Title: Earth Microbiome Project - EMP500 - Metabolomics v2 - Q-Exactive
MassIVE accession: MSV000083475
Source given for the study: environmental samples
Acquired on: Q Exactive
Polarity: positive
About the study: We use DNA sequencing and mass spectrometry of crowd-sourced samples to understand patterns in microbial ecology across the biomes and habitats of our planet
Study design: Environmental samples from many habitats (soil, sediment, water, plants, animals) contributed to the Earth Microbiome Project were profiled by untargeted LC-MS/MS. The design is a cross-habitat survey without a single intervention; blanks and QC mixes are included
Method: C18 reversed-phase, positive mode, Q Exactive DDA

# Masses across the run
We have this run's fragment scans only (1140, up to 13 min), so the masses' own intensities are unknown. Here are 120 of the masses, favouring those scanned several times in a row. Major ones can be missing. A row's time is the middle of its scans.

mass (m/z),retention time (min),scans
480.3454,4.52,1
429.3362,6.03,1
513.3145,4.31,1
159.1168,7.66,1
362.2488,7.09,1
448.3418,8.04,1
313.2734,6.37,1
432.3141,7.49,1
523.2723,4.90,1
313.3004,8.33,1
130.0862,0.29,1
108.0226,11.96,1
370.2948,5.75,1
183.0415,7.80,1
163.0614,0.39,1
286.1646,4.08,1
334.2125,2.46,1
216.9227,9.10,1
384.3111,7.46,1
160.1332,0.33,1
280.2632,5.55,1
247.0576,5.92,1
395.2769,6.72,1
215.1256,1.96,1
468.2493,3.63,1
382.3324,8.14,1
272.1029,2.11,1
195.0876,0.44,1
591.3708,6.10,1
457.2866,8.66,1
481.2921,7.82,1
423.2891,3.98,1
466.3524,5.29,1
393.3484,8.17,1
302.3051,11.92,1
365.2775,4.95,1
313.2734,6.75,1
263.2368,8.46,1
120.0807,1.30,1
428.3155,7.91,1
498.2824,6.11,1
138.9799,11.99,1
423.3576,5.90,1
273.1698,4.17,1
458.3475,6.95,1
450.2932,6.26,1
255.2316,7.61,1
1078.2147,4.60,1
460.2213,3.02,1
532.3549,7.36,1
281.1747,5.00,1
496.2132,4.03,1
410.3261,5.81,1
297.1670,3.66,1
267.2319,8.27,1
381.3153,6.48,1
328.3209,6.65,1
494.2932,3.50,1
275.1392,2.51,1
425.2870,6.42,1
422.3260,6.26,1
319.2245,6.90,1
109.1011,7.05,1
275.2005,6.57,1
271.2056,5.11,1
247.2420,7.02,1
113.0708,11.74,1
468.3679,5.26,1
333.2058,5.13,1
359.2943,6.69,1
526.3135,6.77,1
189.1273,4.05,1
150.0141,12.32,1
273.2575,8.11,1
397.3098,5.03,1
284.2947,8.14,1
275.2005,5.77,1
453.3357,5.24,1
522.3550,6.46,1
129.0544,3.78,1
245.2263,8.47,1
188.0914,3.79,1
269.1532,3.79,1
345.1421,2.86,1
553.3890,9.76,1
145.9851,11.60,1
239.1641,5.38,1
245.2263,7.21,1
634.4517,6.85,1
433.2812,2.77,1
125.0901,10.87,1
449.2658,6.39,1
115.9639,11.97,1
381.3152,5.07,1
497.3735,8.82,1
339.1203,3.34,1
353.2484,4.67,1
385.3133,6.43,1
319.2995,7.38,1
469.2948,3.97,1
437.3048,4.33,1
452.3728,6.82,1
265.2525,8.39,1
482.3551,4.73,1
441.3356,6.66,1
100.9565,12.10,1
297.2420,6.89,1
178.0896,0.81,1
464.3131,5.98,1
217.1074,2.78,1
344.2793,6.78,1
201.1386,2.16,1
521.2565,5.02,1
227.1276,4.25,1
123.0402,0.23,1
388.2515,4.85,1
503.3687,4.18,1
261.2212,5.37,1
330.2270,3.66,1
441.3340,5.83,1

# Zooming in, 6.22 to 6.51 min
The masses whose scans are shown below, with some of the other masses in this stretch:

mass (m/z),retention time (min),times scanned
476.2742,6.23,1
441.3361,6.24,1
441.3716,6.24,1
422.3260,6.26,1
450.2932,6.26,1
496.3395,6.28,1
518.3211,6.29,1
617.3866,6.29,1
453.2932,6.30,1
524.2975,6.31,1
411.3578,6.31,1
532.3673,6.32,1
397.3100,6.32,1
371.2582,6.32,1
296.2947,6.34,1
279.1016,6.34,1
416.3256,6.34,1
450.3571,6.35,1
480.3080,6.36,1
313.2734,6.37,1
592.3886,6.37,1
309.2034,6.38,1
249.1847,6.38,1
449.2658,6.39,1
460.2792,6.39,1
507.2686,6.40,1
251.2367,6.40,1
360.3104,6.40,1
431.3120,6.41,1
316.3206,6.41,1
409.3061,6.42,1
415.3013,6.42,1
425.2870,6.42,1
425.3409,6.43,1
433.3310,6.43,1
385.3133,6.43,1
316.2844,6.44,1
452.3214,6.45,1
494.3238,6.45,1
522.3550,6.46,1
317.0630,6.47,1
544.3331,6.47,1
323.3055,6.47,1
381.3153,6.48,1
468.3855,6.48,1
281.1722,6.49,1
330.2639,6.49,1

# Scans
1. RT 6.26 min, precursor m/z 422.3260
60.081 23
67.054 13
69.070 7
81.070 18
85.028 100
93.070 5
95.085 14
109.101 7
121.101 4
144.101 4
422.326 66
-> [M+H]+ of CAR 18:3, C25H43NO4 (rule-based lipid annotation). The chain is known only by its carbons and double bonds.
Fragment ions: m/z 422.326 C25H44NO4+ (precursor) | m/z 144.101 C7H14NO2+ | m/z 121.101 C9H13+ | m/z 109.101 C8H13+ | m/z 95.085 C7H11+ | m/z 93.070 C7H9+ | m/z 85.028 C4H5O2+ | m/z 81.070 C6H9+ | m/z 69.070 C5H9+ | m/z 67.054 C5H7+ | m/z 60.081 C3H10N+

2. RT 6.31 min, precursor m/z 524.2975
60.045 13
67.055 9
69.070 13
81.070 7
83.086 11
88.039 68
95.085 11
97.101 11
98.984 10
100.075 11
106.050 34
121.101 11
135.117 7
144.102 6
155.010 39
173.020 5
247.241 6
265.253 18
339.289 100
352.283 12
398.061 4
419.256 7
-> Level 3: C24H46NO9P | [M+H]+ | LPS 18:1 or isomer. Belongs to lysophosphatidylserine.
Fragment ions: m/z 352.283 C21H38NO3+ | m/z 339.289 C21H39O3+ | m/z 265.253 C18H33O+ | m/z 173.020 C3H10O6P+ | m/z 155.010 C3H8O5P+ | m/z 121.101 C9H13+ | m/z 106.050 C3H8NO3+ | m/z 98.984 H4O4P+ | m/z 88.039 C3H6NO2+ | m/z 81.070 C6H9+

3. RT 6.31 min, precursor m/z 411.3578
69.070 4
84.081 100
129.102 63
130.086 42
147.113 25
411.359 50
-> Ion C24H47N2O3+, likely [M+H]+ of C24H46N2O3; structure open. Estimated probability 1.00. Class: Carboxylic acids and derivatives.
Fragment ions: m/z 411.359 C24H47N2O3+ (precursor) | m/z 147.113 C6H15N2O2+ | m/z 130.086 C6H12NO2+ | m/z 129.102 C6H13N2O+ | m/z 84.081 C5H10N+ | m/z 69.070 C5H9+

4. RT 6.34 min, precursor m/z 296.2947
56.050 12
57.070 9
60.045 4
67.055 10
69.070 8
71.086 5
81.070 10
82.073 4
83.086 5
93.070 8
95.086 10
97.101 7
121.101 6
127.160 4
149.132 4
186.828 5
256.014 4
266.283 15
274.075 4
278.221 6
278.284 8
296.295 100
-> Ion formula C19H38NO+; adduct and structure open. Estimated probability 1.00.
Fragment ions: m/z 296.295 C19H38NO+ (precursor) | m/z 278.284 C19H36N+ (H2O lost) | m/z 266.283 C18H36N+ (CH2O lost) | m/z 149.132 C11H17+ | m/z 121.101 C9H13+ | m/z 97.101 C7H13+ | m/z 95.086 C7H11+ | m/z 93.070 C7H9+ | m/z 83.086 C6H11+ | m/z 81.070 C6H9+ | m/z 71.086 C5H11+ | m/z 69.070 C5H9+ | m/z 67.055 C5H7+ | m/z 60.045 C2H6NO+ | m/z 57.070 C4H9+ | m/z 56.050 C3H6N+

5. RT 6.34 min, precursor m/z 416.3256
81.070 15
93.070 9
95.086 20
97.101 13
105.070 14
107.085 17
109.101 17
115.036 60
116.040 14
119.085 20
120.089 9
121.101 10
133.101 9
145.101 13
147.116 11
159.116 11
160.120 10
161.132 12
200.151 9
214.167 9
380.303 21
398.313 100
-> Ion formula C27H43O3+; adduct and structure open. What was isolated is the M+1 isotope of that ion.

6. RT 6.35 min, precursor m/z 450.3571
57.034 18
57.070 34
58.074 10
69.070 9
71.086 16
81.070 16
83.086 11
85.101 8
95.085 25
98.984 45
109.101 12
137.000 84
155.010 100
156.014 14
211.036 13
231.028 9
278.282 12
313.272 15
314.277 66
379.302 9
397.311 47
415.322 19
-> Ion formula C27H48NO4+; adduct and structure open. This scan alone may not settle the call. Some main peaks are unassigned, so the spectrum may be mixed.

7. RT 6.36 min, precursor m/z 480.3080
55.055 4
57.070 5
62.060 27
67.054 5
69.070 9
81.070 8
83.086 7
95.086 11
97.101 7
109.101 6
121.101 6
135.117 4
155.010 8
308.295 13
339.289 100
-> [M+H]+ of LPE 18:1, C23H46NO7P (rule-based lipid annotation). Double-bond position and branching are not determined.
Fragment ions: m/z 339.289 C21H39O3+ | m/z 308.295 C20H38NO+ | m/z 155.010 C3H8O5P+ | m/z 135.117 C10H15+ | m/z 121.101 C9H13+ | m/z 109.101 C8H13+ | m/z 97.101 C7H13+ | m/z 95.086 C7H11+ | m/z 83.086 C6H11+ | m/z 81.070 C6H9+ | m/z 69.070 C5H9+ | m/z 67.054 C5H7+ | m/z 62.060 C2H8NO+ | m/z 57.070 C4H9+ | m/z 55.055 C4H7+

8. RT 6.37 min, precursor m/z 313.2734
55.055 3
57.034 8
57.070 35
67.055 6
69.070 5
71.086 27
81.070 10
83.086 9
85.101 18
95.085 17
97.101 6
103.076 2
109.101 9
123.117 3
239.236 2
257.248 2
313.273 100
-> Ion formula C19H37O3+; adduct and structure open. Estimated probability 1.00. Class: Glycerolipids.
Fragment ions: m/z 313.273 C19H37O3+ (precursor) | m/z 257.248 C16H33O2+ (C3H4O lost) | m/z 239.236 C16H31O+ (C3H6O2 lost) | m/z 123.117 C9H15+ | m/z 109.101 C8H13+ | m/z 103.076 C5H11O2+ | m/z 97.101 C7H13+ | m/z 95.085 C7H11+ | m/z 85.101 C6H13+ | m/z 83.086 C6H11+ | m/z 81.070 C6H9+ | m/z 71.086 C5H11+ | m/z 69.070 C5H9+ | m/z 67.055 C5H7+ | m/z 57.070 C4H9+ | m/z 57.034 C3H5O+ | m/z 55.055 C4H7+

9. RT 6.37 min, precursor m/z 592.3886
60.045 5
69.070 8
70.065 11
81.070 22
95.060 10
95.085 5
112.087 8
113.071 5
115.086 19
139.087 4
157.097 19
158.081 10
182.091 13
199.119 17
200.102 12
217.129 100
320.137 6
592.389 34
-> Ion formula probably C31H54N5O4S+. Estimated probability 0.87.
Fragment ions: m/z 592.389 C31H54N5O4S+ (precursor) | m/z 217.129 C8H17N4O3+ | m/z 200.102 C8H14N3O3+ | m/z 199.119 C8H15N4O2+ | m/z 182.091 C8H12N3O2+ | m/z 158.081 C7H12NO3+ | m/z 157.097 C7H13N2O2+ | m/z 139.087 C7H11N2O+ | m/z 115.086 C5H11N2O+ | m/z 113.071 C5H9N2O+ | m/z 112.087 C5H10N3+ | m/z 95.085 C7H11+ | m/z 95.060 C5H7N2+ | m/z 81.070 C6H9+ | m/z 70.065 C4H8N+ | m/z 69.070 C5H9+ | m/z 60.045 C2H6NO+

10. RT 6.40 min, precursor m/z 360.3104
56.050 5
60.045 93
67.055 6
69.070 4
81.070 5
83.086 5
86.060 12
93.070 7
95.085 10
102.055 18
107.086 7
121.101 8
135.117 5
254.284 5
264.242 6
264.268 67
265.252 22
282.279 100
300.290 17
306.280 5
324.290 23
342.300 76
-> C20H41NO4, seen as [M+H]+: Cer 20:0;O3. (ceramide).
Fragment ions: m/z 342.300 C20H40NO3+ (H2O lost) | m/z 324.290 C20H38NO2+ (2 H2O lost) | m/z 300.290 C18H38NO2+ (C2H4O2 lost) | m/z 282.279 C18H36NO+ (C2H6O3 lost) | m/z 265.252 C18H33O+ | m/z 264.268 C18H34N+ | m/z 254.284 C17H36N+ | m/z 135.117 C10H15+ | m/z 121.101 C9H13+ | m/z 107.086 C8H11+ | m/z 102.055 C4H8NO2+ | m/z 95.085 C7H11+ | m/z 93.070 C7H9+ | m/z 86.060 C4H8NO+ | m/z 83.086 C6H11+ | m/z 81.070 C6H9+ | m/z 69.070 C5H9+ | m/z 67.055 C5H7+ | m/z 60.045 C2H6NO+ | m/z 56.050 C3H6N+

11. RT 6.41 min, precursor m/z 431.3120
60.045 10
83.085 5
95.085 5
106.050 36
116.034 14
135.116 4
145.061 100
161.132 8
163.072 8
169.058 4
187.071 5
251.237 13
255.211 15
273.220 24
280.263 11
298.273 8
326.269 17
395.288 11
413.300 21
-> Ion C22H43N2O6+, likely [M+H]+ of C22H42N2O6; structure open. Estimated probability 0.97. Class: Carboxylic acids and derivatives.
Fragment ions: m/z 413.300 C22H41N2O5+ (H2O lost) | m/z 326.269 C19H36NO3+ | m/z 298.273 C18H36NO2+ | m/z 280.263 C18H34NO+ | m/z 273.220 C19H29O+ | m/z 255.211 C19H27+ | m/z 251.237 C17H31O+ | m/z 187.071 C7H11N2O4+ | m/z 163.072 C5H11N2O4+ | m/z 161.132 C12H17+ | m/z 145.061 C5H9N2O3+ | m/z 135.116 C10H15+ | m/z 116.034 C4H6NO3+ | m/z 106.050 C3H8NO3+ | m/z 95.085 C7H11+ | m/z 83.085 C6H11+ | m/z 60.045 C2H6NO+

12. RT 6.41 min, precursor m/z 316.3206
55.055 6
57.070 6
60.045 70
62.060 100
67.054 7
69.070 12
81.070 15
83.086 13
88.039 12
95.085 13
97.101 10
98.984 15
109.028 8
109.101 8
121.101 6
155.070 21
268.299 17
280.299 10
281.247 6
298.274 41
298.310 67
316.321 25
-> Ion C19H42NO2+, likely [M+H]+ of C19H41NO2; structure open. Estimated probability 0.73.
Fragment ions: m/z 316.321 C19H42NO2+ (precursor) | m/z 298.310 C19H40NO+ (H2O lost) | m/z 280.299 C19H38N+ (2 H2O lost) | m/z 268.299 C18H38N+ (CH4O2 lost) | m/z 121.101 C9H13+ | m/z 109.101 C8H13+ | m/z 97.101 C7H13+ | m/z 95.085 C7H11+ | m/z 83.086 C6H11+ | m/z 81.070 C6H9+ | m/z 69.070 C5H9+ | m/z 67.054 C5H7+ | m/z 62.060 C2H8NO+ | m/z 60.045 C2H6NO+ | m/z 57.070 C4H9+ | m/z 55.055 C4H7+
Structure candidates for C19H41NO2 [M+H]+, most likely first: 1-(2-hydroxyethylamino)heptadecan-1-ol, CCCCCCCCCCCCCCCCC(O)NCCO, p=18% | other, p=82%

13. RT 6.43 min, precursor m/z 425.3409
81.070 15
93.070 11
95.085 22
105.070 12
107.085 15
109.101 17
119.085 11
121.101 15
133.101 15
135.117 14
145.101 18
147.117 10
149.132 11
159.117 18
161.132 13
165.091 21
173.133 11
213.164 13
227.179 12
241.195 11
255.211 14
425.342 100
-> Ion formula C29H45O2+; adduct and structure open. Estimated probability 1.00. Class: Steroids and steroid derivatives.
Fragment ions: m/z 425.342 C29H45O2+ (precursor) | m/z 255.211 C19H27+ | m/z 241.195 C18H25+ | m/z 227.179 C17H23+ | m/z 213.164 C16H21+ | m/z 173.133 C13H17+ | m/z 165.091 C10H13O2+ | m/z 161.132 C12H17+ | m/z 159.117 C12H15+ | m/z 149.132 C11H17+ | m/z 147.117 C11H15+ | m/z 145.101 C11H13+ | m/z 135.117 C10H15+ | m/z 133.101 C10H13+ | m/z 121.101 C9H13+ | m/z 119.085 C9H11+ | m/z 109.101 C8H13+ | m/z 107.085 C8H11+ | m/z 105.070 C8H9+ | m/z 95.085 C7H11+ | m/z 93.070 C7H9+ | m/z 81.070 C6H9+

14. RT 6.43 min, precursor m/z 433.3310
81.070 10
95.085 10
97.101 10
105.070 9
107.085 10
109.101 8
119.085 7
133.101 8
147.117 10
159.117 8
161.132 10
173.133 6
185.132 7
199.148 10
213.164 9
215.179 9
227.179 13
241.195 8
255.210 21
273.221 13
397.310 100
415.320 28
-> Ion formula C27H45O4+; adduct and structure open. Estimated probability 1.00. Class: Steroids and steroid derivatives.
Fragment ions: m/z 415.320 C27H43O3+ (H2O lost) | m/z 397.310 C27H41O2+ (2 H2O lost) | m/z 273.221 C19H29O+ | m/z 255.210 C19H27+ | m/z 241.195 C18H25+ | m/z 227.179 C17H23+ | m/z 215.179 C16H23+ | m/z 213.164 C16H21+ | m/z 199.148 C15H19+ | m/z 185.132 C14H17+ | m/z 173.133 C13H17+ | m/z 161.132 C12H17+ | m/z 159.117 C12H15+ | m/z 147.117 C11H15+ | m/z 133.101 C10H13+ | m/z 119.085 C9H11+ | m/z 109.101 C8H13+ | m/z 107.085 C8H11+ | m/z 105.070 C8H9+ | m/z 97.101 C7H13+ | m/z 95.085 C7H11+ | m/z 81.070 C6H9+

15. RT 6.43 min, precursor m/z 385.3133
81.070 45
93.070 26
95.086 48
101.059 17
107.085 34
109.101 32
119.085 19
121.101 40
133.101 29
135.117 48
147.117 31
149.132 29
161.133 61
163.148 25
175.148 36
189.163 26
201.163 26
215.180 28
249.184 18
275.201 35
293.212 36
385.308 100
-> Fragments with one fitting formula: 163.148 C12H19+, 161.133 C12H17+, 149.132 C11H17+, 147.117 C11H15+, 135.117 C10H15+, 133.101 C10H13+, 121.101 C9H13+, 119.085 C9H11+, 109.101 C8H13+, 107.085 C8H11+, 101.059 C5H9O2+, 95.086 C7H11+, 93.070 C7H9+, 81.070 C6H9+.

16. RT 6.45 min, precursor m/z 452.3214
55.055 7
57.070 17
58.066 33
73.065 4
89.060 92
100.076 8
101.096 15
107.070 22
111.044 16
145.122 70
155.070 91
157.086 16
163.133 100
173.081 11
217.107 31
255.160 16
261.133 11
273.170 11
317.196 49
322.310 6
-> Ion formula C22H46NO8+; adduct and structure open. Estimated probability 1.00.
Fragment ions: m/z 322.310 C21H40NO+ | m/z 217.107 C10H17O5+ | m/z 173.081 C8H13O4+ | m/z 163.133 C8H19O3+ | m/z 157.086 C8H13O3+ | m/z 155.070 C8H11O3+ | m/z 145.122 C8H17O2+ | m/z 111.044 C6H7O2+ | m/z 107.070 C4H11O3+ | m/z 101.096 C6H13O+ | m/z 89.060 C4H9O2+ | m/z 73.065 C4H9O+ | m/z 57.070 C4H9+ | m/z 55.055 C4H7+

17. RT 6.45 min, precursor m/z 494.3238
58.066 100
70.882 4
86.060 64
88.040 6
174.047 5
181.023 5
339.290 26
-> Ion formula probably C24H49NO7P+. Estimated probability 0.61.
Fragment ions: m/z 339.290 C21H39O3+ | m/z 88.040 C3H6NO2+ | m/z 86.060 C4H8NO+ | m/z 58.066 C3H8N+

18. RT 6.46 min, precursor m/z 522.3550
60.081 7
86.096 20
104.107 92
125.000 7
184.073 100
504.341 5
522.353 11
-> Level 3: LPC 18:1 | C26H52NO7P | [M+H]+. The chain is known only by its carbons and double bonds.
Fragment ions: m/z 522.353 C26H53NO7P+ (precursor) | m/z 184.073 C5H15NO4P+ | m/z 125.000 C2H6O4P+ | m/z 104.107 C5H14NO+ | m/z 86.096 C5H12N+ | m/z 60.081 C3H10N+

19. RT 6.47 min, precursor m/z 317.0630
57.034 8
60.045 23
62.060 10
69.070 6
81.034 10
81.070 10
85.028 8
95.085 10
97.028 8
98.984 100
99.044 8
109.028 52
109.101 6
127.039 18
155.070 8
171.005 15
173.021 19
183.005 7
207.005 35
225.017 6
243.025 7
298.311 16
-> Ion C9H18O10P+, likely [M+H]+ of C9H17O10P; structure open. Estimated probability 0.79.
Fragment ions: m/z 207.005 C6H8O6P+ | m/z 183.005 C4H8O6P+ | m/z 173.021 C3H10O6P+ | m/z 171.005 C3H8O6P+ | m/z 155.070 C8H11O3+ | m/z 127.039 C6H7O3+ | m/z 109.101 C8H13+ | m/z 109.028 C6H5O2+ | m/z 99.044 C5H7O2+ | m/z 98.984 H4O4P+ | m/z 97.028 C5H5O2+ | m/z 95.085 C7H11+ | m/z 85.028 C4H5O2+ | m/z 81.070 C6H9+ | m/z 81.034 C5H5O+ | m/z 69.070 C5H9+ | m/z 57.034 C3H5O+

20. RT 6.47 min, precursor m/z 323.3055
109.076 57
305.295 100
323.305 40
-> Ion formula C20H39N2O+; adduct and structure open. Estimated probability 0.99.
Fragment ions: m/z 323.305 C20H39N2O+ (precursor) | m/z 305.295 C20H37N2+ (H2O lost) | m/z 109.076 C6H9N2+

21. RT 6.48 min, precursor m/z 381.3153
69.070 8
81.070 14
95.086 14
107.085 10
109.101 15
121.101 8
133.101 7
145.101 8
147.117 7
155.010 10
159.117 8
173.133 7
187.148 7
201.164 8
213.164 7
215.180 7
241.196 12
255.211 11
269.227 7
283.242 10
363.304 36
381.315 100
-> Ion formula C27H41O+; adduct and structure open. Estimated probability 0.98. Class: Steroids and steroid derivatives.
Fragment ions: m/z 381.315 C27H41O+ (precursor) | m/z 363.304 C27H39+ (H2O lost) | m/z 283.242 C21H31+ (C6H10O lost) | m/z 269.227 C20H29+ | m/z 255.211 C19H27+ | m/z 215.180 C16H23+ | m/z 213.164 C16H21+ | m/z 201.164 C15H21+ | m/z 187.148 C14H19+ | m/z 173.133 C13H17+ | m/z 159.117 C12H15+ | m/z 147.117 C11H15+ | m/z 145.101 C11H13+ | m/z 133.101 C10H13+ | m/z 121.101 C9H13+ | m/z 109.101 C8H13+ | m/z 107.085 C8H11+ | m/z 95.086 C7H11+ | m/z 81.070 C6H9+ | m/z 69.070 C5H9+
Structure candidates for C27H42O2 [M+H-H2O]+, most likely first: CC(CC#CC(C)(C)O)C1CCC2C3CC=C4CC(O)CCC4(C)C3CCC12C, p=10% | CC(C=O)=CCCC(C)C1CCC2C3CC=C4CC(O)CCC4(C)C3CCC12C, p=5% | other, p=85%

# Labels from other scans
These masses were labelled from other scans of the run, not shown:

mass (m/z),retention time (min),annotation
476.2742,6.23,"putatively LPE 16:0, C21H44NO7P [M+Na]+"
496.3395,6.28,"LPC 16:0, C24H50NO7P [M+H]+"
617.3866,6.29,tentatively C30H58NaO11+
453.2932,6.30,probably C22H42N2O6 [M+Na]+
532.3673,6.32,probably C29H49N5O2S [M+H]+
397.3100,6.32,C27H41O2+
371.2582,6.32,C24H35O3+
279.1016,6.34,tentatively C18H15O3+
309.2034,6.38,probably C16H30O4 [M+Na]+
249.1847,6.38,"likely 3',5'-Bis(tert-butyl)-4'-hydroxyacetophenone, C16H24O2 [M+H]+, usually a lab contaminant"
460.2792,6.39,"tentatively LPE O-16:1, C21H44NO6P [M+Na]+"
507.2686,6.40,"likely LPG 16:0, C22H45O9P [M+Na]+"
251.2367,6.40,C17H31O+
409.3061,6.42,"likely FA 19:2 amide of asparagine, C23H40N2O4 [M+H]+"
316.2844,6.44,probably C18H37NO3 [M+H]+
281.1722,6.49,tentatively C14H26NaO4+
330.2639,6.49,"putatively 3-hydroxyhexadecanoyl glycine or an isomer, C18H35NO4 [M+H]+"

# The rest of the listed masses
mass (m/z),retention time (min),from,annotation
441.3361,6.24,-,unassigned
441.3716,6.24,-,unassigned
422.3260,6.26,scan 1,"CAR 18:3, C25H43NO4 [M+H]+"
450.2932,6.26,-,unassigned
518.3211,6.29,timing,probably [M+Na]+ of the molecule that gives 496.3395 (LPC 16:0)
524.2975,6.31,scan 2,"tentatively LPS 18:1 or an isomer, C24H46NO9P [M+H]+"
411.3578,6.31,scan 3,probably C24H46N2O3 [M+H]+
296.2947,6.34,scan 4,C19H38NO+
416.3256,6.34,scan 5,perhaps an isotope peak of C27H43O3+
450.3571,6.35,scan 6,probably C27H48NO4+ (the spectrum may be mixed)
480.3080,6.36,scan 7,"LPE 18:1, C23H46NO7P [M+H]+"
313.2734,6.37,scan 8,C19H37O3+
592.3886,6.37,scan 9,tentatively C31H54N5O4S+
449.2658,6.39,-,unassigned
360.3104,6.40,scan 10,"putatively Cer 20:0;O3, C20H41NO4 [M+H]+"
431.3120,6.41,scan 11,probably C22H42N2O6 [M+H]+
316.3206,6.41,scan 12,probably C19H41NO2 [M+H]+
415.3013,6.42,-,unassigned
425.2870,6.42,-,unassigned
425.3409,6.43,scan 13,C29H45O2+
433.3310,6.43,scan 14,C27H45O4+
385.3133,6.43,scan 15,unassigned
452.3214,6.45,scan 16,C22H46NO8+
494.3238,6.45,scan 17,tentatively C24H49NO7P+
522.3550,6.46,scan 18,"LPC 18:1, C26H52NO7P [M+H]+"
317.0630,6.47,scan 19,probably C9H17O10P [M+H]+
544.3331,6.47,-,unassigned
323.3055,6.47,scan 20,C20H39N2O+
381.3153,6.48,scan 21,C27H41O+
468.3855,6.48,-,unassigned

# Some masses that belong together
- At 6.28 min, 2 masses probably come from one molecule, LPC 16:0 (C24H50NO7P): 496.3395 [M+H]+ and 518.3211 [M+Na]+.